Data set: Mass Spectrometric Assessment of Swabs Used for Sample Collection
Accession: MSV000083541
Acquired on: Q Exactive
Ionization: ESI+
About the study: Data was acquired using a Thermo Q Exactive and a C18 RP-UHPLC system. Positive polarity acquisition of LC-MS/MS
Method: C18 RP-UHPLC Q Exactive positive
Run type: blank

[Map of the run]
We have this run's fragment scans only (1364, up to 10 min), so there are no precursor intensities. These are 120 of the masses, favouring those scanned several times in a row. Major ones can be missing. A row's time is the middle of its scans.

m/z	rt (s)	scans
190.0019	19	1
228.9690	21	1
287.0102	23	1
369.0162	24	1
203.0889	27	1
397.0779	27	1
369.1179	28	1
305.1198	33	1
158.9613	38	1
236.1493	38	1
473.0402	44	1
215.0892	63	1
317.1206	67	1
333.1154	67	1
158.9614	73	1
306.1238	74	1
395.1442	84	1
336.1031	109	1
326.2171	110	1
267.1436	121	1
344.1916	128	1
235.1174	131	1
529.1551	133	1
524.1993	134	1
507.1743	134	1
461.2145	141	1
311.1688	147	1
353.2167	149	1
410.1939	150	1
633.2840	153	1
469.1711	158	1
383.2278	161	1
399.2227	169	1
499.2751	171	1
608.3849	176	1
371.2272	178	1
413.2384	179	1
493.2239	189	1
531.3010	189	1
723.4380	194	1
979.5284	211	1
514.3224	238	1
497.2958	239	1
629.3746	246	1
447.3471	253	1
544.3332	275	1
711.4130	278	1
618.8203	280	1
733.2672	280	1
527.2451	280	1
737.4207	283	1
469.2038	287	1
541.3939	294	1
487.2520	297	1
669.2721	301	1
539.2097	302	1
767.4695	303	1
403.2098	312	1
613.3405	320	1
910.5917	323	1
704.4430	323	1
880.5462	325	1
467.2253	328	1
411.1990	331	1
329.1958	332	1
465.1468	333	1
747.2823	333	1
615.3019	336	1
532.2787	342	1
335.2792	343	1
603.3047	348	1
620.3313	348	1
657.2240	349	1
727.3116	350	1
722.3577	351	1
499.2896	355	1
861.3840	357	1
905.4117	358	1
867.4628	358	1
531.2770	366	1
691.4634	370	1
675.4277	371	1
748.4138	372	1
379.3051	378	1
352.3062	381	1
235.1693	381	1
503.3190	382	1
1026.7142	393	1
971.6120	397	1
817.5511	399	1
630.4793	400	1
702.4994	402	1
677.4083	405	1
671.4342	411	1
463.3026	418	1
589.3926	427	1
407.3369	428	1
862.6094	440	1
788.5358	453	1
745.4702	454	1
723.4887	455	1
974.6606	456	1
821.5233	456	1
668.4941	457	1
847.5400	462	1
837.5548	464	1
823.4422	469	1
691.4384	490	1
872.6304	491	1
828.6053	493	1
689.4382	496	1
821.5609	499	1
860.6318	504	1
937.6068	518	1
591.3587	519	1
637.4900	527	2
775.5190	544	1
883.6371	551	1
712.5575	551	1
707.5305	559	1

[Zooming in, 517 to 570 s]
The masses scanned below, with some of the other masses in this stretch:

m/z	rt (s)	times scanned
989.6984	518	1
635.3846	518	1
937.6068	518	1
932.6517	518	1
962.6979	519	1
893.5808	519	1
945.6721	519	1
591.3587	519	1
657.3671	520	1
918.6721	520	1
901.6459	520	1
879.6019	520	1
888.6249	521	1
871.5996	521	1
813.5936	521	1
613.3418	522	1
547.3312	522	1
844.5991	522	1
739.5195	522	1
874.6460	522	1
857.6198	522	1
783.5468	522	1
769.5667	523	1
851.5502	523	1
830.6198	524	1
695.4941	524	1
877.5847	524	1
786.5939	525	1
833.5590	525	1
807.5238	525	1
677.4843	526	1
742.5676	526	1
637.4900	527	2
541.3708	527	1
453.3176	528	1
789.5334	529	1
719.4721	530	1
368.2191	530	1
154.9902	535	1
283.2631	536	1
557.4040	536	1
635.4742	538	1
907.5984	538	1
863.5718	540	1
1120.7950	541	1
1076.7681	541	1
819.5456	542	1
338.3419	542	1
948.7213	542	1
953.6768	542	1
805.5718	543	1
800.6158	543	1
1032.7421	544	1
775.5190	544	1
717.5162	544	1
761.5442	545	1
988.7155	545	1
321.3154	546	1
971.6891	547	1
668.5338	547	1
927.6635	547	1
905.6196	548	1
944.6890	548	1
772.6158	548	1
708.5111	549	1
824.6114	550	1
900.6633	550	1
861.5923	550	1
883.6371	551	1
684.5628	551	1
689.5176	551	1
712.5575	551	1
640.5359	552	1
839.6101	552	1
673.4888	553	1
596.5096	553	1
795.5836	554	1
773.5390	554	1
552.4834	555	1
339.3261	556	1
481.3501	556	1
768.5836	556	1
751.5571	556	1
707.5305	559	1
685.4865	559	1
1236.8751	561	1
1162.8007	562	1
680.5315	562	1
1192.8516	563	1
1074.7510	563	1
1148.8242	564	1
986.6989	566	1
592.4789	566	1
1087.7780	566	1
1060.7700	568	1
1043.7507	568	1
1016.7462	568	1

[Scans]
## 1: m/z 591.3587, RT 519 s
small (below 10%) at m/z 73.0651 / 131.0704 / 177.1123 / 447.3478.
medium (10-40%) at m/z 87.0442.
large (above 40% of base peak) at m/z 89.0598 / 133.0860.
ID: [M+H]+, C26H54O14, OCCOCCOCCOCCOCCOCCOCCOCCOCCOCCOCCOCCOCCO, HO-PEG13-OH [level 2].
Annotated peaks:
- m/z 87.0442 C4H7O2+
- m/z 89.0598 C4H9O2+
- m/z 131.0704 C6H11O3+

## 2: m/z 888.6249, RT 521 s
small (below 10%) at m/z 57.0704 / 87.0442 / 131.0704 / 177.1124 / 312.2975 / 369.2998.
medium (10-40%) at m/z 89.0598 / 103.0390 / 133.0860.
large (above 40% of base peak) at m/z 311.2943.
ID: Tentatively CCCCCCCCCCCCCCCCCC(=O)OCCOCCOCCOCCOCCOCCOCCOCCOCCOCCOCCOCCOCC(=O)O or a related isomer (C44H86O16, [M+NH4]+). (p = 0.68). Class: Carboxylic acids and derivatives.
Annotated peaks:
- m/z 87.0442 C4H7O2+
- m/z 89.0598 C4H9O2+
- m/z 103.0390 C4H7O3+
- m/z 311.2943 C20H39O2+

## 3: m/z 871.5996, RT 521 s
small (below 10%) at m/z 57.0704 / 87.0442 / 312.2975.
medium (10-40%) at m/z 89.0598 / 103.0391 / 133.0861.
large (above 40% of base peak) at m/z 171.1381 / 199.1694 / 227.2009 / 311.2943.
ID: Tentatively CCCCCCCCCCCCCCCCCC(=O)OCCOCCOCCOCCOCCOCCOCCOCCOCCOCCOCCOCCOCC(=O)O or a related isomer (C44H86O16, [M+H]+). (p = 0.51).
Annotated peaks:
- m/z 57.0704 C4H9+
- m/z 87.0442 C4H7O2+
- m/z 89.0598 C4H9O2+
- m/z 103.0391 C4H7O3+
- m/z 171.1381 C10H19O2+
- m/z 199.1694 C12H23O2+
- m/z 227.2009 C14H27O2+
- m/z 311.2943 C20H39O2+

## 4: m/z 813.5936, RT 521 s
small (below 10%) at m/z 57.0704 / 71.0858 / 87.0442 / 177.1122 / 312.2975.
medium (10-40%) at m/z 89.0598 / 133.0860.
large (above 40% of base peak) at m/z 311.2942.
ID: Tentatively CCCCCCCCCCCCCCCCCC(=O)OCCOCCOCCOCCOCCOCCOCCOCCOCCOCCOCCOCCO or a related isomer (C42H84O14, [M+H]+). (p = 0.67). Class: Fatty Acyls.
Annotated peaks:
- m/z 89.0598 C4H9O2+
- m/z 311.2942 C20H39O2+

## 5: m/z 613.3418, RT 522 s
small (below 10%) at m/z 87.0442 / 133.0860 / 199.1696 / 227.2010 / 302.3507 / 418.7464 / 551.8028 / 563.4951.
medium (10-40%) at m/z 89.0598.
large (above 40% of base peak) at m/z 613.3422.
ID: Appears at about the same time as scan 1, and together they fit one molecule, C26H54O14, as [M+H]+ there and [M+Na]+ here. [M+Na]+ of C26H54O14, probably HO-PEG13-OH, OCCOCCOCCOCCOCCOCCOCCOCCOCCOCCOCCOCCOCCO. (p = 0.87). Class: Organooxygen compounds. This ion alone may not settle the call.
Annotated peaks:
- m/z 87.0442 C4H7O2+
- m/z 89.0598 C4H9O2+
- m/z 199.1696 C12H23O2+
- m/z 227.2010 C14H27O2+
- m/z 613.3422 C26H54NaO14+ precursor

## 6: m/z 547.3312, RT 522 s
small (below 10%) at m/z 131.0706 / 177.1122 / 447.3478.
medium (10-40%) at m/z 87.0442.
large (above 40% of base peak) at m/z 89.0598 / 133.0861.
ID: Likely dodecaethylene glycol, OCCOCCOCCOCCOCCOCCOCCOCCOCCOCCOCCOCCO or a close isomer (C24H50O13, [M+H]+). (p = 0.82). Class: Organooxygen compounds.
Annotated peaks:
- m/z 87.0442 C4H7O2+
- m/z 89.0598 C4H9O2+
Ranked candidates for C24H50O13 [M+H]+:
- dodecaethylene glycol, OCCOCCOCCOCCOCCOCCOCCOCCOCCOCCOCCOCCO (42%)
- not listed (58%)

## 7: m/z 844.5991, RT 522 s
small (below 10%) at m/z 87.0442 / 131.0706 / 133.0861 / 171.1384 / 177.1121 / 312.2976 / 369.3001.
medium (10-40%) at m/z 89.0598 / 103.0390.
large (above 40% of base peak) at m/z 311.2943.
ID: Tentatively CCCCCCCCCCCCCCCCCC(=O)OCCOCCOCCOCCOCCOCCOCCOCCOCCOCCOCCOCC(=O)O or a related isomer (C42H82O15, [M+NH4]+). (p = 0.69). Class: Carboxylic acids and derivatives.
Annotated peaks:
- m/z 87.0442 C4H7O2+
- m/z 89.0598 C4H9O2+
- m/z 103.0390 C4H7O3+
- m/z 311.2943 C20H39O2+

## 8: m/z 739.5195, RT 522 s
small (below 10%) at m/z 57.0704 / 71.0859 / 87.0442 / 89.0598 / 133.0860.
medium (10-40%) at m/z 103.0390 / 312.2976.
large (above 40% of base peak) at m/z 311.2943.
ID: Likely CCCCCCCCCCCCCCCCCC(=O)OCCOCCOCCOCCOCCOCCOCCOCCOCCOCC(=O)O or a close isomer (C38H74O13, [M+H]+). (p = 0.74). Class: Carboxylic acids and derivatives.
Annotated peaks:
- m/z 87.0442 C4H7O2+
- m/z 89.0598 C4H9O2+
- m/z 103.0390 C4H7O3+
- m/z 311.2943 C20H39O2+

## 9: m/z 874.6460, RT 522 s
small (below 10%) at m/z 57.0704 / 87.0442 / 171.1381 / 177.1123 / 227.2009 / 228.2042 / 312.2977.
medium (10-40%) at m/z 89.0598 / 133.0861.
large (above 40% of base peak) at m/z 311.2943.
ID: Likely formula C44H88O15 ([M+NH4]+, ion C44H92NO15+). (p = 0.88).
Annotated peaks:
- m/z 89.0598 C4H9O2+
- m/z 171.1381 C10H19O2+
- m/z 227.2009 C14H27O2+
- m/z 311.2943 C20H39O2+
Ranked candidates for C44H88O15 [M+NH4]+:
- CCCCCCCCCCCCCCCCCC(=O)OCCOCCOCCOCCOCCOCCOCCOCCOCCOCCOCCOCCOCCO (in silico) (22%)
- not listed (78%)

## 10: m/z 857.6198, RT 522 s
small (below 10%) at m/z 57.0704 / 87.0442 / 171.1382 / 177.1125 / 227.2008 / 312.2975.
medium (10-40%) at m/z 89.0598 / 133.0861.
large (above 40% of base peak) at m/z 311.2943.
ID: Appears at about the same time as scan 9, and together they fit one molecule, C44H88O15, as [M+NH4]+ there and [M+H]+ here. That would make the ion C44H89O15+.
Annotated peaks:
- m/z 89.0598 C4H9O2+
- m/z 171.1382 C10H19O2+
- m/z 311.2943 C20H39O2+

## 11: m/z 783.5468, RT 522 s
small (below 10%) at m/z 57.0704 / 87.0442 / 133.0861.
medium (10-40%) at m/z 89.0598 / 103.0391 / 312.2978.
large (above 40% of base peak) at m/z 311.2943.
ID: Tentatively CCCCCCCCCCCCCCCCCC(=O)OCCOCCOCCOCCOCCOCCOCCOCCOCCOCCOCC(=O)O or a related isomer (C40H78O14, [M+H]+). (p = 0.63). Class: Carboxylic acids and derivatives.
Annotated peaks:
- m/z 87.0442 C4H7O2+
- m/z 89.0598 C4H9O2+
- m/z 103.0391 C4H7O3+
- m/z 311.2943 C20H39O2+

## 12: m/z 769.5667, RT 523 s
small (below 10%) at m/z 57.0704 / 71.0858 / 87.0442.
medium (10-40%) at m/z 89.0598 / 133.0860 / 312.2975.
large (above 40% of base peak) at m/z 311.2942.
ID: Tentatively CCCCCCCCCCCCCCCCCC(=O)OCCOCCOCCOCCOCCOCCOCCOCCOCCOCCOCCO or a related isomer (C40H80O13, [M+H]+). (p = 0.67).
Annotated peaks:
- m/z 89.0598 C4H9O2+
- m/z 311.2942 C20H39O2+

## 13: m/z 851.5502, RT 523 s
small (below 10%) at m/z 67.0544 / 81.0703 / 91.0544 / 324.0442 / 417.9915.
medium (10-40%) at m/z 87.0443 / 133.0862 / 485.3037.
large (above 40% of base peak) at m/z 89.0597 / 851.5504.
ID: Elutes with scan 4, and the two masses fit one molecule, C42H84O14, as [M+H]+ there and [M+K]+ here. Tentatively CCCCCCCCCCCCCCCCCC(=O)OCCOCCOCCOCCOCCOCCOCCOCCOCCOCCOCCOCCO or a related isomer (C42H84O14, [M+K]+). (p = 0.63). Class: Fatty Acyls. This ion alone may not settle the call.
Annotated peaks:
- m/z 67.0544 C5H7+
- m/z 81.0703 C6H9+
- m/z 87.0443 C4H7O2+
- m/z 89.0597 C4H9O2+
- m/z 91.0544 C7H7+
- m/z 851.5504 C42H84KO14+ precursor

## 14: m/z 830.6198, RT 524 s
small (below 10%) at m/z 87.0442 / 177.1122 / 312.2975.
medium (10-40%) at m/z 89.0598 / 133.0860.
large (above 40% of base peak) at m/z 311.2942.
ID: Elutes with scan 4, and the two masses fit one molecule, C42H84O14, as [M+H]+ there and [M+NH4]+ here. Likely CCCCCCCCCCCCCCCCCC(=O)OCCOCCOCCOCCOCCOCCOCCOCCOCCOCCOCCOCCO or a close isomer (C42H84O14, [M+NH4]+). (p = 0.73). Class: Fatty Acyls.
Annotated peaks:
- m/z 89.0598 C4H9O2+
- m/z 311.2942 C20H39O2+

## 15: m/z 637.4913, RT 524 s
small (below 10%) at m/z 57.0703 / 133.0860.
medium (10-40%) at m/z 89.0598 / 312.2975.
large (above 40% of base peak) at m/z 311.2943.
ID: Tentatively CCCCCCCCCCCCCCCCCC(=O)OCCOCCOCCOCCOCCOCCOCCOCCO or a related isomer (C34H68O10, [M+H]+). (p = 0.64). Class: Fatty Acyls.
Annotated peaks:
- m/z 311.2943 C20H39O2+

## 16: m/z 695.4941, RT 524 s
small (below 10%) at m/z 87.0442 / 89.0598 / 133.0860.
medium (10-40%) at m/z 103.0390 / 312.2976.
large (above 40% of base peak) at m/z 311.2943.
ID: Likely CCCCCCCCCCCCCCCCCC(=O)OCCOCCOCCOCCOCCOCCOCCOCCOCC(=O)O or a close isomer (C36H70O12, [M+H]+). (p = 0.72). Class: Carboxylic acids and derivatives.
Annotated peaks:
- m/z 89.0598 C4H9O2+
- m/z 103.0390 C4H7O3+
- m/z 311.2943 C20H39O2+

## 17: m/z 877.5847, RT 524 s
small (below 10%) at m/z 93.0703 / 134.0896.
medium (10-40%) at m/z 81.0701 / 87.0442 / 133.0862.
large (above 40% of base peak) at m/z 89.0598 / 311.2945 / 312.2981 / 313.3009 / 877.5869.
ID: Tentatively CCCCCCCCCCCC(=O)OCCOCCOCCOCCOCCOCCOCCOCCOCCOCCOCCOCCOC(=O)CCCCCCC or a related isomer (C44H86O15, [M+Na]+). This ion alone may not settle the call. (p = 0.64).
Annotated peaks:
- m/z 81.0701 C6H9+
- m/z 87.0442 C4H7O2+
- m/z 89.0598 C4H9O2+
- m/z 93.0703 C7H9+
- m/z 311.2945 C20H39O2+
- m/z 877.5869 C44H86NaO15+ precursor

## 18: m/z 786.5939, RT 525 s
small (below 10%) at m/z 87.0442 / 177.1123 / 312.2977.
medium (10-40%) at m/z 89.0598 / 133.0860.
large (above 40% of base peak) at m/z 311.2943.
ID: Comes out with scan 12, and the two masses fit one molecule, C40H80O13, as [M+H]+ there and [M+NH4]+ here. Tentatively CCCCCCCCCCCCCCCCCC(=O)OCCOCCOCCOCCOCCOCCOCCOCCOCCOCCOCCO or a related isomer (C40H80O13, [M+NH4]+). (p = 0.68). Class: Fatty Acyls.
Annotated peaks:
- m/z 89.0598 C4H9O2+
- m/z 311.2943 C20H39O2+

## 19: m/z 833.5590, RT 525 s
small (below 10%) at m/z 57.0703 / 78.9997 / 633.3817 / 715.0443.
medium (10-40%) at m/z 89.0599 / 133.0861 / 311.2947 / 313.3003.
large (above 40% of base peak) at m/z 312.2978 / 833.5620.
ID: Composition C42H82NaO14+; not identified further. This ion alone may not settle the call. (p = 0.91).
Annotated peaks:
- m/z 57.0703 C4H9+
- m/z 89.0599 C4H9O2+
- m/z 311.2947 C20H39O2+
- m/z 633.3817 C30H58NaO12+
- m/z 833.5620 C42H82NaO14+ precursor

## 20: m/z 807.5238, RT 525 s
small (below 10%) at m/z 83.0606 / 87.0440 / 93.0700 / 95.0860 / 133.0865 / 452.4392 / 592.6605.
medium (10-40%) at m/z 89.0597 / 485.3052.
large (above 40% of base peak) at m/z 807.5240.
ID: Comes out with scan 12, and the two masses fit one molecule, C40H80O13, as [M+H]+ there and [M+K]+ here. The ion is then C40H80KO13+.
Annotated peaks:
- m/z 87.0440 C4H7O2+
- m/z 89.0597 C4H9O2+
- m/z 93.0700 C7H9+
- m/z 95.0860 C7H11+
- m/z 807.5240 C40H80KO13+ precursor

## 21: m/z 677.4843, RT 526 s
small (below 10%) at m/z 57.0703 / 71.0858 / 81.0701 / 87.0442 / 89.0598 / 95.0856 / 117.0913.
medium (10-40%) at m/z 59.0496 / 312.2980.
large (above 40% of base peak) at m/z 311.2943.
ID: Ion formula probably C36H69O11+. This ion alone may not settle the call. (p = 0.80).
Annotated peaks:
- m/z 57.0703 C4H9+
- m/z 59.0496 C3H7O+
- m/z 71.0858 C5H11+
- m/z 87.0442 C4H7O2+
- m/z 89.0598 C4H9O2+
- m/z 95.0856 C7H11+
- m/z 117.0913 C6H13O2+
- m/z 311.2943 C20H39O2+

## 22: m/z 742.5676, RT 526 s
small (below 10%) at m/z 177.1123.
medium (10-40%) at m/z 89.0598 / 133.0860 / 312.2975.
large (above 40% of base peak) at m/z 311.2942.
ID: Tentatively CCCCCCCCCCCCCCCCCC(=O)OCCOCCOCCOCCOCCOCCOCCOCCOCCOCCO or a related isomer (C38H76O12, [M+NH4]+). (p = 0.69). Class: Fatty Acyls.
Annotated peaks:
- m/z 89.0598 C4H9O2+
- m/z 311.2942 C20H39O2+

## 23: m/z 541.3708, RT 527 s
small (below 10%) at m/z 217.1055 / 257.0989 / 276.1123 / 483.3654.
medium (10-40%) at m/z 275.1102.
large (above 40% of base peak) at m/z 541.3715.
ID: Likely CCCCCCCCCCCCCCCCCC(=O)OCCOCCOCCOCCOCC(=O)O or a close isomer (C28H54O8, [M+Na]+). (p = 0.79). Class: Carboxylic acids and derivatives.
Annotated peaks:
- m/z 217.1055 C8H18NaO5+
- m/z 275.1102 C10H20NaO7+
- m/z 483.3654 C26H52NaO6+ (loss of C2H2O2)
- m/z 541.3715 C28H54NaO8+ precursor

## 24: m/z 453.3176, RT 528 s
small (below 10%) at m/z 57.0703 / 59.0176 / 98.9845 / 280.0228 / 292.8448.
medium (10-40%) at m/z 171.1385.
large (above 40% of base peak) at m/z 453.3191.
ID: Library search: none. Formula: undetermined. By mass alone: 171.1385 C10H19O2+, 57.0703 C4H9+.

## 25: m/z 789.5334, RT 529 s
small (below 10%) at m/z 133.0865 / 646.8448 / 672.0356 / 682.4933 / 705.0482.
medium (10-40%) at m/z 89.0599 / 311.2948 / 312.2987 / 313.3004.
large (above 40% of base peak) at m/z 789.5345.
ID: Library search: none. Formula: undetermined. By mass alone: 89.0599 C4H9O2+.

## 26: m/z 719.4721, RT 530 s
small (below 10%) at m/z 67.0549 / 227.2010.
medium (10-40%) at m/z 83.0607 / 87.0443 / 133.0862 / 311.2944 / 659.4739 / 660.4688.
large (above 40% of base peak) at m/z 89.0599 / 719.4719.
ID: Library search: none. Formula: undetermined. By mass alone: 89.0599 C4H9O2+, 87.0443 C4H7O2+, 83.0607 C4H7N2+, 67.0549 C5H7+.

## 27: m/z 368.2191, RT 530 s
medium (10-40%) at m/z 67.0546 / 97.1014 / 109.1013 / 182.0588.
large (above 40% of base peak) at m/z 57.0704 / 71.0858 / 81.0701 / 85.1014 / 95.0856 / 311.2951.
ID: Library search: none. Formula: undetermined. By mass alone: 109.1013 C8H13+, 97.1014 C7H13+, 95.0856 C7H11+, 85.1014 C6H13+, 81.0701 C6H9+, 71.0858 C5H11+, 67.0546 C5H7+, 57.0704 C4H9+.

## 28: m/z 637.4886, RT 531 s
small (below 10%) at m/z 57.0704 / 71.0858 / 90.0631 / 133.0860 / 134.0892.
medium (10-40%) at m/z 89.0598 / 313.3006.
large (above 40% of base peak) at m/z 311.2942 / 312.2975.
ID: Composition C34H69O10+; not identified further. Much of the strong signal is not assigned to this ion.

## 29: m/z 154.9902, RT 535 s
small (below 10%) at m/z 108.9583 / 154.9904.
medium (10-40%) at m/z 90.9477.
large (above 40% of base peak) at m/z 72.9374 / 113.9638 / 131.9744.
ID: Reads as inorganic or metal-containing ion. (p = 0.80)

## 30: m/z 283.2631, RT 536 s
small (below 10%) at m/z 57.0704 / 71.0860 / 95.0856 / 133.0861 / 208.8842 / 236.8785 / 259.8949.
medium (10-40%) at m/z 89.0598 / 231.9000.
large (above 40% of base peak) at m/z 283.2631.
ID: Composition C18H35O2+; not identified further. (p = 1.00).
Annotated peaks:
- m/z 57.0704 C4H9+
- m/z 71.0860 C5H11+
- m/z 95.0856 C7H11+ (loss of C11H24O2)
- m/z 283.2631 C18H35O2+ precursor

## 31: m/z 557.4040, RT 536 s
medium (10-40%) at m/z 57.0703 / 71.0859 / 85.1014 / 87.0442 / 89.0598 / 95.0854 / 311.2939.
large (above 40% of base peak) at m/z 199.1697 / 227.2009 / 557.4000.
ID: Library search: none. Formula candidates: C31H57O8+, score 0.75. Top candidate: [M+H]+ of C31H56O8. Assuming C31H57O8+: fragment formulas: 311.2939 C20H39O2+, 227.2009 C14H27O2+, 199.1697 C12H23O2+, 95.0854 C7H11+, 87.0442 C4H7O2+, 85.1014 C6H13+, 71.0859 C5H11+, 57.0703 C4H9+.

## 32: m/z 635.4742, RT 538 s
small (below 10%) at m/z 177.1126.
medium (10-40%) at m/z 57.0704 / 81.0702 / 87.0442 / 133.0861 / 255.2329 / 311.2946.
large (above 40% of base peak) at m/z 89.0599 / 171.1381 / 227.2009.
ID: Ion formula probably C34H67O10+. (p = 0.61).
Annotated peaks:
- m/z 57.0704 C4H9+
- m/z 81.0702 C6H9+
- m/z 87.0442 C4H7O2+
- m/z 171.1381 C10H19O2+
- m/z 227.2009 C14H27O2+
- m/z 255.2329 C16H31O2+
- m/z 311.2946 C20H39O2+
Ranked candidates for C34H66O10 [M+H]+:
- CCCCCCCCCCCC(=O)OCCOCCOCCOCCOCCOCCOCCOC(=O)CCCCCCC (44%)
- not listed (56%)

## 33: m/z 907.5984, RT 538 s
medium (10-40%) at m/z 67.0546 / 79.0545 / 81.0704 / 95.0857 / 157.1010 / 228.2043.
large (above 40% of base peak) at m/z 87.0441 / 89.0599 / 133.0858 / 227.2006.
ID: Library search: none. Formula: undetermined. By mass alone: 157.1010 C12H13+, 95.0857 C7H11+, 89.0599 C4H9O2+, 87.0441 C4H7O2+, 81.0704 C6H9+, 79.0545 C6H7+, 67.0546 C5H7+.

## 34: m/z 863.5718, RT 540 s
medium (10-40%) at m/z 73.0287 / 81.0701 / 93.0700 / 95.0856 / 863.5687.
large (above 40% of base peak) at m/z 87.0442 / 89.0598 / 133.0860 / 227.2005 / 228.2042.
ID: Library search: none. Formula: undetermined. By mass alone: 95.0856 C7H11+, 93.0700 C7H9+, 89.0598 C4H9O2+, 87.0442 C4H7O2+, 81.0701 C6H9+, 73.0287 C3H5O2+.

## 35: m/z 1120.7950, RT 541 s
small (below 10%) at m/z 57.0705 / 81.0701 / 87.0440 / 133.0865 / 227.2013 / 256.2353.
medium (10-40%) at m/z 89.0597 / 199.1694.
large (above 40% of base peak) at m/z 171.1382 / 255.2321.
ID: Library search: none. Formula: undetermined. By mass alone: 171.1382 C10H19O2+, 89.0597 C4H9O2+, 87.0440 C4H7O2+, 81.0701 C6H9+, 57.0705 C4H9+.

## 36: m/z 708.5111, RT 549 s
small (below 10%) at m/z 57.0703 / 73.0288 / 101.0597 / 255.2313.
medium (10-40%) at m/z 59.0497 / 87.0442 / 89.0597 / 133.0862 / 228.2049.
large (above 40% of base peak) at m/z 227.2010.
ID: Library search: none. Formula: undetermined. By mass alone: 101.0597 C5H9O2+, 89.0597 C4H9O2+, 87.0442 C4H7O2+, 73.0288 C3H5O2+, 59.0497 C3H7O+, 57.0703 C4H9+.

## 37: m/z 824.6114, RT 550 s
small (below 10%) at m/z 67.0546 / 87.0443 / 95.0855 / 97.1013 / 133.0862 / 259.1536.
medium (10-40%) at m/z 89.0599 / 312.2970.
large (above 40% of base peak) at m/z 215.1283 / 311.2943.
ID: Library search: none. Formula: undetermined. By mass alone: 97.1013 C7H13+, 89.0599 C4H9O2+, 87.0443 C4H7O2+, 67.0546 C5H7+.

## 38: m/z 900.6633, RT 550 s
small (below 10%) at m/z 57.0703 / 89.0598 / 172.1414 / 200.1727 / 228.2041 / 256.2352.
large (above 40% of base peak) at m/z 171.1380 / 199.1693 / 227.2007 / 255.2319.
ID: Likely formula C46H90O15 ([M+NH4]+, ion C46H94NO15+). (p = 0.96). Class: Glycerolipids.
Annotated peaks:
- m/z 57.0703 C4H9+
- m/z 89.0598 C4H9O2+
- m/z 171.1380 C10H19O2+
- m/z 199.1693 C12H23O2+
- m/z 227.2007 C14H27O2+
- m/z 255.2319 C16H31O2+
Ranked candidates for C46H90O15 [M+NH4]+:
- CCCCCCCCCCCC(=O)OCCOCCOCCOCCOCCOCCOCCOCCOCCOCCOCCOCCOC(=O)CCCCCCCCC (48%)
- CCCCCCCCCCCCCC(=O)OCCOCCOCCOCCOCCOCCOCCOCCOCCOCCOCCOCCOC(=O)CCCCCCC (in silico) (8%)
- not listed (44%)

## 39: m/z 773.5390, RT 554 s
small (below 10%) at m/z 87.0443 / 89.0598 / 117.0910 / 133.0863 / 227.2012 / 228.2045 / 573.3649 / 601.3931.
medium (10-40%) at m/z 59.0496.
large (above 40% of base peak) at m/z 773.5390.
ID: Tentatively CCCCCCCCCCCC(=O)OCCOCCOCCOCCOCCOCCOCCOCCOCCOC(=O)CCCCCCCCC or a related isomer (C40H78O12, [M+Na]+). (p = 0.51).
Annotated peaks:
- m/z 59.0496 C3H7O+
- m/z 87.0443 C4H7O2+
- m/z 89.0598 C4H9O2+
- m/z 117.0910 C6H13O2+
- m/z 227.2012 C14H27O2+
- m/z 601.3931 C30H58NaO10+ (loss of C10H20O2)
- m/z 773.5390 C40H78NaO12+ precursor

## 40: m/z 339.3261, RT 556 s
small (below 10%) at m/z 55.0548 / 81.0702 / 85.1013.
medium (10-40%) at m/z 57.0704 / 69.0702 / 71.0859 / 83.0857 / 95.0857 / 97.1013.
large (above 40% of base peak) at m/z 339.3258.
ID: Ion formula probably C22H43O2+. (p = 0.80).
Annotated peaks:
- m/z 55.0548 C4H7+
- m/z 57.0704 C4H9+
- m/z 69.0702 C5H9+
- m/z 71.0859 C5H11+
- m/z 81.0702 C6H9+
- m/z 83.0857 C6H11+
- m/z 85.1013 C6H13+
- m/z 95.0857 C7H11+
- m/z 97.1013 C7H13+
- m/z 339.3258 C22H43O2+ precursor

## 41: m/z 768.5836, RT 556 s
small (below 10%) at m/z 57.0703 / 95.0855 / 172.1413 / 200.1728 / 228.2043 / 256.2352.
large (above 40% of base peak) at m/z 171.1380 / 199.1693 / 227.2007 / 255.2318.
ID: Appears at about the same time as scan 39, and together they fit one molecule, C40H78O12, as [M+Na]+ there and [M+NH4]+ here. So this ion is probably C40H82NO12+.
Annotated peaks:
- m/z 57.0703 C4H9+
- m/z 171.1380 C10H19O2+
- m/z 199.1693 C12H23O2+
- m/z 227.2007 C14H27O2+
- m/z 255.2318 C16H31O2+
Ranked candidates for C40H78O12 [M+NH4]+:
- CCCCCCCCCCCC(=O)OCCOCCOCCOCCOCCOCCOCCOCCOCCOC(=O)CCCCCCCCC (44%)
- CCCCCCCCCCCCCC(=O)OCCOCCOCCOCCOCCOCCOCCOCCOCCOC(=O)CCCCCCC (in silico) (8%)
- not listed (48%)

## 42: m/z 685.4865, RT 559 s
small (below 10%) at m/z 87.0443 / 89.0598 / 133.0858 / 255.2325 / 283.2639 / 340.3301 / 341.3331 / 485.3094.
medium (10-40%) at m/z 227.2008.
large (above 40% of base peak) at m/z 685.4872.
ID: Likely formula C36H70O10 ([M+Na]+, ion C36H70NaO10+). This ion alone may not settle the call. (p = 0.91).
Annotated peaks:
- m/z 87.0443 C4H7O2+
- m/z 227.2008 C14H27O2+
- m/z 255.2325 C16H31O2+
- m/z 283.2639 C18H35O2+
- m/z 485.3094 C24H46NaO8+
- m/z 685.4872 C36H70NaO10+ precursor

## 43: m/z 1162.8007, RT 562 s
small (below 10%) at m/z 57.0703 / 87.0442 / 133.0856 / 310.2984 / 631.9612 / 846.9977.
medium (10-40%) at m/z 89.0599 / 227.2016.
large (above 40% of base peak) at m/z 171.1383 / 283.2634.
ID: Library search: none. Formula: undetermined. By mass alone: 171.1383 C10H19O2+, 89.0599 C4H9O2+, 87.0442 C4H7O2+, 57.0703 C4H9+.

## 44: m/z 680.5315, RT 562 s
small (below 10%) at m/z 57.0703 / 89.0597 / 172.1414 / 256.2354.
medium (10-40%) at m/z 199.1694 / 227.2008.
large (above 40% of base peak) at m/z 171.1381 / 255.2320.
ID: Appears at about the same time as scan 42, and together they fit one molecule, C36H70O10, as [M+Na]+ there and [M+NH4]+ here. The ion is then C36H74NO10+.
Annotated peaks:
- m/z 57.0703 C4H9+
- m/z 171.1381 C10H19O2+
- m/z 199.1694 C12H23O2+
- m/z 227.2008 C14H27O2+
- m/z 255.2320 C16H31O2+
Ranked candidates for C36H70O10 [M+NH4]+:
- CCCCCCCCCCCCCC(=O)OCCOCCOCCOCCOCCOCCOCCOC(=O)CCCCCCC (in silico) (20%)
- not listed (80%)

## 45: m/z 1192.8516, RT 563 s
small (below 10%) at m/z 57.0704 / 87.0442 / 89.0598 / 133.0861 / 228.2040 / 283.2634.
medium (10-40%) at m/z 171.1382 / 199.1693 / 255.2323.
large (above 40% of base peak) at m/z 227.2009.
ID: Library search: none. Formula: undetermined. By mass alone: 171.1382 C10H19O2+, 89.0598 C4H9O2+.

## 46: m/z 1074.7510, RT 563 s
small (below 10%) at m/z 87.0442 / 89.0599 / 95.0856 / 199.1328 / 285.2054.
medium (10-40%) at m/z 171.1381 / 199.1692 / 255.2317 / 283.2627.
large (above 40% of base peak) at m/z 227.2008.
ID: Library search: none. Formula: undetermined. By mass alone: 171.1381 C10H19O2+, 95.0856 C7H11+, 89.0599 C4H9O2+, 87.0442 C4H7O2+.

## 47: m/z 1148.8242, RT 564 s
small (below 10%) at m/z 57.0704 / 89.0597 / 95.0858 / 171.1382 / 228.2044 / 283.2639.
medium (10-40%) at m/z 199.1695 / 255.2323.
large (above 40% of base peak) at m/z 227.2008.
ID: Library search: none. Formula: undetermined. By mass alone: 171.1382 C10H19O2+, 89.0597 C4H9O2+.

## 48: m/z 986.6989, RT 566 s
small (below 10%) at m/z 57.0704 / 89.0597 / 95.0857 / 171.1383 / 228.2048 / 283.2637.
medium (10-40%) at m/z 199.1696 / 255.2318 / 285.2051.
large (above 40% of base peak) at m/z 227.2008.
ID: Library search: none. Formula: undetermined. By mass alone: 171.1383 C10H19O2+, 57.0704 C4H9+.

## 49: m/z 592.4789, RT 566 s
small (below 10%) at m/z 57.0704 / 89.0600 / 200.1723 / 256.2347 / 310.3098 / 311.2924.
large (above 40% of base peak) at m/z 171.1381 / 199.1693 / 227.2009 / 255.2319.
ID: Likely formula C32H62O8 ([M+NH4]+, ion C32H66NO8+). (p = 0.95). Class: Glycerolipids.
Annotated peaks:
- m/z 171.1381 C10H19O2+
- m/z 199.1693 C12H23O2+
- m/z 227.2009 C14H27O2+
- m/z 255.2319 C16H31O2+
Ranked candidates for C32H62O8 [M+NH4]+:
- CCCCCCCCCCCCCC(=O)OCCOCCOCCOCCOCCOC(=O)CCCCCCC (in silico) (20%)
- CCCCCCCCCCCC(=O)OCCOCCOCCOCCOCCOC(=O)CCCCCCCCC (4%)
- not listed (76%)

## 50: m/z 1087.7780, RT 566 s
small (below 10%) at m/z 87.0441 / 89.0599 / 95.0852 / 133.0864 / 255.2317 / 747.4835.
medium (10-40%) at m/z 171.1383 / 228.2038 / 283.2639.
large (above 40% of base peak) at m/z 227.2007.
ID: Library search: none. Formula: undetermined. By mass alone: 171.1383 C10H19O2+.

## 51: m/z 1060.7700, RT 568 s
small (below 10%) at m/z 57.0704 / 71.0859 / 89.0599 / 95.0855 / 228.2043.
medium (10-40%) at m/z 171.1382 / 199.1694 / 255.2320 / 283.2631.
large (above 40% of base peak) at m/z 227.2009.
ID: Likely formula C54H106O18 ([M+NH4]+, ion C54H110NO18+). A better scan would help confirm this. (p = 0.70).
Annotated peaks:
- m/z 57.0704 C4H9+
- m/z 89.0599 C4H9O2+
- m/z 171.1382 C10H19O2+
- m/z 199.1694 C12H23O2+
- m/z 227.2009 C14H27O2+
- m/z 255.2320 C16H31O2+
- m/z 283.2631 C18H35O2+
Ranked candidates for C54H106O18 [M+NH4]+:
- CCCCCCCCCCCC(=O)OCCOCCOCCOCCOCCOCCOCCOCCOCCOCCOCCOCCOCCOCCOCCOC(=O)CCCCCCCCCCC (in silico) (8%)
- CCCCCCCCCCCCCC(=O)OCCOCCOCCOCCOCCOCCOCCOCCOCCOCCOCCOCCOCCOCCOCCOC(=O)CCCCCCCCC (in silico) (3%)
- not listed (89%)

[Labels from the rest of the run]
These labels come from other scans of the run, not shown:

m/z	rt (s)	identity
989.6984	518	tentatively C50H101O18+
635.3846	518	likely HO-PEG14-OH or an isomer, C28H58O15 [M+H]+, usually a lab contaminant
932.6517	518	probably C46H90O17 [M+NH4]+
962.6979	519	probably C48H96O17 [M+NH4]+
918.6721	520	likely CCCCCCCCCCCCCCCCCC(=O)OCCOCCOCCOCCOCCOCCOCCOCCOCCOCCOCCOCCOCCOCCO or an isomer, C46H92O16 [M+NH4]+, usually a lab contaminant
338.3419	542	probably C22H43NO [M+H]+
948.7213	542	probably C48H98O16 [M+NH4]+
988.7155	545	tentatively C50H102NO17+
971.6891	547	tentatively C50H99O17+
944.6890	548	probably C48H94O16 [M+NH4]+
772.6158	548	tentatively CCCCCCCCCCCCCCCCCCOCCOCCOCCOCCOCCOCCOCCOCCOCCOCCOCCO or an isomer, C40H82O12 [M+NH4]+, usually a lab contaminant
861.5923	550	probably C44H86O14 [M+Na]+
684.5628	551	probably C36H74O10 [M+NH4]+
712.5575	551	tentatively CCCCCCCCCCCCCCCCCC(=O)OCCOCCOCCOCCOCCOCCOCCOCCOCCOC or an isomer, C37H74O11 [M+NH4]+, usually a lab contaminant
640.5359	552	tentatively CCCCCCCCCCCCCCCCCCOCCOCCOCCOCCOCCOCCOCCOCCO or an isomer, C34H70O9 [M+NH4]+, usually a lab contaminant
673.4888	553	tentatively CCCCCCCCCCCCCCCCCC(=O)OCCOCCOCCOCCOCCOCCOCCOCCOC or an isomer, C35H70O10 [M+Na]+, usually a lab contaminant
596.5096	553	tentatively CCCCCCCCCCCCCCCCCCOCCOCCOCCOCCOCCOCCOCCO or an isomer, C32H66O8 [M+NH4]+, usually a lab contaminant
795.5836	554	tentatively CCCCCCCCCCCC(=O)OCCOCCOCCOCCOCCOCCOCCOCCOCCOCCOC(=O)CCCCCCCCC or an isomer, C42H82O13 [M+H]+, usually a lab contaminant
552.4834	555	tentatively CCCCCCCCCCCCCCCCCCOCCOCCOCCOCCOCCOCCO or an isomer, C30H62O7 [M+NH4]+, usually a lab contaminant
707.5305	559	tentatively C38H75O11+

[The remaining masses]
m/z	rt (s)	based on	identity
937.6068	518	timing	probably [M+Na]+ of the molecule that gives 932.6517 (C46H90O17)
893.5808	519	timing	probably [M+Na]+ of the molecule that gives 871.5996 (C44H86O16), usually a lab contaminant
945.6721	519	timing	probably [M+H]+ of the molecule that gives 962.6979 (C48H96O17)
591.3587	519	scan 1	putatively HO-PEG13-OH, C26H54O14 [M+H]+, usually a lab contaminant
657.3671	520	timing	probably [M+Na]+ of the molecule that gives 635.3846 (likely HO-PEG14-OH or an isomer), usually a lab contaminant
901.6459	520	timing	probably [M+H]+ of the molecule that gives 918.6721 (C46H92O16), usually a lab contaminant
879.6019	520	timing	probably [M+Na]+ of the molecule that gives 874.6460 (C44H88O15)
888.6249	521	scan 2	tentatively CCCCCCCCCCCCCCCCCC(=O)OCCOCCOCCOCCOCCOCCOCCOCCOCCOCCOCCOCCOCC(=O)O or an isomer, C44H86O16 [M+NH4]+, usually a lab contaminant
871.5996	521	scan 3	tentatively CCCCCCCCCCCCCCCCCC(=O)OCCOCCOCCOCCOCCOCCOCCOCCOCCOCCOCCOCCOCC(=O)O or an isomer, C44H86O16 [M+H]+, usually a lab contaminant
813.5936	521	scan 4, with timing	probably [M+H]+ of the molecule that gives 830.6198 (C42H84O14), usually a lab contaminant
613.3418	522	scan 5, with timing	probably [M+Na]+ of the molecule that gives 591.3587 (putatively HO-PEG13-OH), usually a lab contaminant
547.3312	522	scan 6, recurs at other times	likely dodecaethylene glycol or an isomer, C24H50O13 [M+H]+, usually a lab contaminant (perhaps background, or a peak's tail)
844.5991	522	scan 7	tentatively CCCCCCCCCCCCCCCCCC(=O)OCCOCCOCCOCCOCCOCCOCCOCCOCCOCCOCCOCC(=O)O or an isomer, C42H82O15 [M+NH4]+, usually a lab contaminant
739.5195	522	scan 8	likely CCCCCCCCCCCCCCCCCC(=O)OCCOCCOCCOCCOCCOCCOCCOCCOCCOCC(=O)O or an isomer, C38H74O13 [M+H]+, usually a lab contaminant
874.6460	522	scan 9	probably C44H88O15 [M+NH4]+
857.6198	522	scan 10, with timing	probably [M+H]+ of the molecule that gives 874.6460 (C44H88O15)
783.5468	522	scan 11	tentatively CCCCCCCCCCCCCCCCCC(=O)OCCOCCOCCOCCOCCOCCOCCOCCOCCOCCOCC(=O)O or an isomer, C40H78O14 [M+H]+, usually a lab contaminant
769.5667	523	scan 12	tentatively CCCCCCCCCCCCCCCCCC(=O)OCCOCCOCCOCCOCCOCCOCCOCCOCCOCCOCCO or an isomer, C40H80O13 [M+H]+, usually a lab contaminant
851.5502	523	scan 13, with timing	probably [M+K]+ of the molecule that gives 830.6198 (C42H84O14), usually a lab contaminant
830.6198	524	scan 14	likely CCCCCCCCCCCCCCCCCC(=O)OCCOCCOCCOCCOCCOCCOCCOCCOCCOCCOCCOCCO or an isomer, C42H84O14 [M+NH4]+, usually a lab contaminant
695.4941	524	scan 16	likely CCCCCCCCCCCCCCCCCC(=O)OCCOCCOCCOCCOCCOCCOCCOCCOCC(=O)O or an isomer, C36H70O12 [M+H]+, usually a lab contaminant
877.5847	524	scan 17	tentatively CCCCCCCCCCCC(=O)OCCOCCOCCOCCOCCOCCOCCOCCOCCOCCOCCOCCOC(=O)CCCCCCC or an isomer, C44H86O15 [M+Na]+, usually a lab contaminant
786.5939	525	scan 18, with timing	probably [M+NH4]+ of the molecule that gives 769.5667 (C40H80O13), usually a lab contaminant
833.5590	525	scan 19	probably C42H82NaO14+
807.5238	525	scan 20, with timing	probably [M+K]+ of the molecule that gives 769.5667 (C40H80O13), usually a lab contaminant
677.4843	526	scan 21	tentatively C36H69O11+
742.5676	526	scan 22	tentatively CCCCCCCCCCCCCCCCCC(=O)OCCOCCOCCOCCOCCOCCOCCOCCOCCOCCO or an isomer, C38H76O12 [M+NH4]+, usually a lab contaminant
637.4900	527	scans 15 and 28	tentatively CCCCCCCCCCCCCCCCCC(=O)OCCOCCOCCOCCOCCOCCOCCOCCO or an isomer, C34H68O10 [M+H]+, usually a lab contaminant
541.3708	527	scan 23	likely CCCCCCCCCCCCCCCCCC(=O)OCCOCCOCCOCCOCC(=O)O or an isomer, C28H54O8 [M+Na]+, usually a lab contaminant
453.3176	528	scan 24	unknown
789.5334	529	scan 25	unknown
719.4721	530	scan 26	unknown
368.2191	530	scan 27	unknown
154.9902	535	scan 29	probably an inorganic or metal-containing ion
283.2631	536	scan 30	C18H35O2+
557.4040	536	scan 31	unknown
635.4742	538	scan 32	tentatively C34H67O10+
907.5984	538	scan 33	unknown
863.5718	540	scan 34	unknown
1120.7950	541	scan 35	unknown
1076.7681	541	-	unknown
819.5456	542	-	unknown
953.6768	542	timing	probably [M+Na]+ of the molecule that gives 948.7213 (C48H98O16)
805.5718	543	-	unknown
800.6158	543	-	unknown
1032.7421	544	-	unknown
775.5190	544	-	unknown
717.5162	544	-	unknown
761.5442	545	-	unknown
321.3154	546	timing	probably [M+H-NH3]+ of the molecule that gives 338.3419 (C22H43NO)
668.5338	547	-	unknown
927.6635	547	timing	probably [M+H]+ of the molecule that gives 944.6890 (C48H94O16)
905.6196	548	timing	probably [M+Na]+ of the molecule that gives 900.6633 (C46H90O15)
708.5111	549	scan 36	unknown
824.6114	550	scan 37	unknown
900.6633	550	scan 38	probably C46H90O15 [M+NH4]+
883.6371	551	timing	probably [M+H]+ of the molecule that gives 900.6633 (C46H90O15)
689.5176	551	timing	probably [M+Na]+ of the molecule that gives 684.5628 (C36H74O10)
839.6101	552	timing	probably [M+H]+ of the molecule that gives 861.5923 (C44H86O14)
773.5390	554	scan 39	tentatively CCCCCCCCCCCC(=O)OCCOCCOCCOCCOCCOCCOCCOCCOCCOC(=O)CCCCCCCCC or an isomer, C40H78O12 [M+Na]+, usually a lab contaminant
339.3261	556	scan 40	tentatively C22H43O2+
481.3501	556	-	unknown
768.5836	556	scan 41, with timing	probably [M+NH4]+ of the molecule that gives 773.5390 (C40H78O12), usually a lab contaminant
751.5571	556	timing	probably [M+H]+ of the molecule that gives 773.5390 (C40H78O12), usually a lab contaminant
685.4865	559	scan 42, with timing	probably [M+Na]+ of the molecule that gives 680.5315 (C36H70O10)
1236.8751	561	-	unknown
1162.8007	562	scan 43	unknown
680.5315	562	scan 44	probably C36H70O10 [M+NH4]+
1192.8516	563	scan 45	unknown
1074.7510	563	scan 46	unknown
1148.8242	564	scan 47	unknown
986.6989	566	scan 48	unknown
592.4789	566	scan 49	probably C32H62O8 [M+NH4]+
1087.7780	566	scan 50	unknown
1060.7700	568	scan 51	probably C54H106O18 [M+NH4]+
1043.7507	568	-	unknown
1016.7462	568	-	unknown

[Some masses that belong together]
- At 518 s, 2 masses probably come from one molecule, likely HO-PEG14-OH or an isomer (C28H58O15), usually a lab contaminant: 635.3846 [M+H]+ and 657.3671 [M+Na]+.
- At 518 s, 2 masses probably come from one molecule, C46H90O17: 932.6517 [M+NH4]+ and 937.6068 [M+Na]+.
- At 519 s, 2 masses probably come from one molecule, C48H96O17: 962.6979 [M+NH4]+ and 945.6721 [M+H]+.
- At 519 s, 2 masses probably come from one molecule, putatively HO-PEG13-OH (C26H54O14), usually a lab contaminant: 591.3587 [M+H]+ and 613.3418 [M+Na]+.
- At 520 s, 2 masses probably come from one molecule, likely CCCCCCCCCCCCCCCCCC(=O)OCCOCCOCCOCCOCCOCCOCCOCCOCCOCCOCCOCCOCCOCCO or an isomer (C46H92O16), usually a lab contaminant: 918.6721 [M+NH4]+ and 901.6459 [M+H]+.
- At 521 s, 2 masses probably come from one molecule, tentatively CCCCCCCCCCCCCCCCCC(=O)OCCOCCOCCOCCOCCOCCOCCOCCOCCOCCOCCOCCOCC(=O)O or an isomer (C44H86O16), usually a lab contaminant: 871.5996 [M+H]+ and 893.5808 [M+Na]+.
- At 522 s, 3 masses probably come from one molecule, C44H88O15: 874.6460 [M+NH4]+, 857.6198 [M+H]+ and 879.6019 [M+Na]+.
- At 523 s, 3 masses probably come from one molecule, tentatively CCCCCCCCCCCCCCCCCC(=O)OCCOCCOCCOCCOCCOCCOCCOCCOCCOCCOCCO or an isomer (C40H80O13), usually a lab contaminant: 769.5667 [M+H]+, 786.5939 [M+NH4]+ and 807.5238 [M+K]+.
- At 524 s, 3 masses probably come from one molecule, likely CCCCCCCCCCCCCCCCCC(=O)OCCOCCOCCOCCOCCOCCOCCOCCOCCOCCOCCOCCO or an isomer (C42H84O14), usually a lab contaminant: 830.6198 [M+NH4]+, 813.5936 [M+H]+ and 851.5502 [M+K]+.
- At 542 s, 2 masses probably come from one molecule, C22H43NO: 338.3419 [M+H]+ and 321.3154 [M+H-NH3]+.
- At 542 s, 2 masses probably come from one molecule, C48H98O16: 948.7213 [M+NH4]+ and 953.6768 [M+Na]+.
- At 548 s, 2 masses probably come from one molecule, C48H94O16: 944.6890 [M+NH4]+ and 927.6635 [M+H]+.
- At 550 s, 3 masses probably come from one molecule, C46H90O15: 900.6633 [M+NH4]+, 883.6371 [M+H]+ and 905.6196 [M+Na]+.
- At 550 s, 2 masses probably come from one molecule, C44H86O14: 861.5923 [M+Na]+ and 839.6101 [M+H]+.
- At 551 s, 2 masses probably come from one molecule, C36H74O10: 684.5628 [M+NH4]+ and 689.5176 [M+Na]+.
- At 554 s, 3 masses probably come from one molecule, tentatively CCCCCCCCCCCC(=O)OCCOCCOCCOCCOCCOCCOCCOCCOCCOC(=O)CCCCCCCCC or an isomer (C40H78O12), usually a lab contaminant: 773.5390 [M+Na]+, 751.5571 [M+H]+ and 768.5836 [M+NH4]+.
- At 562 s, 2 masses probably come from one molecule, C36H70O10: 680.5315 [M+NH4]+ and 685.4865 [M+Na]+.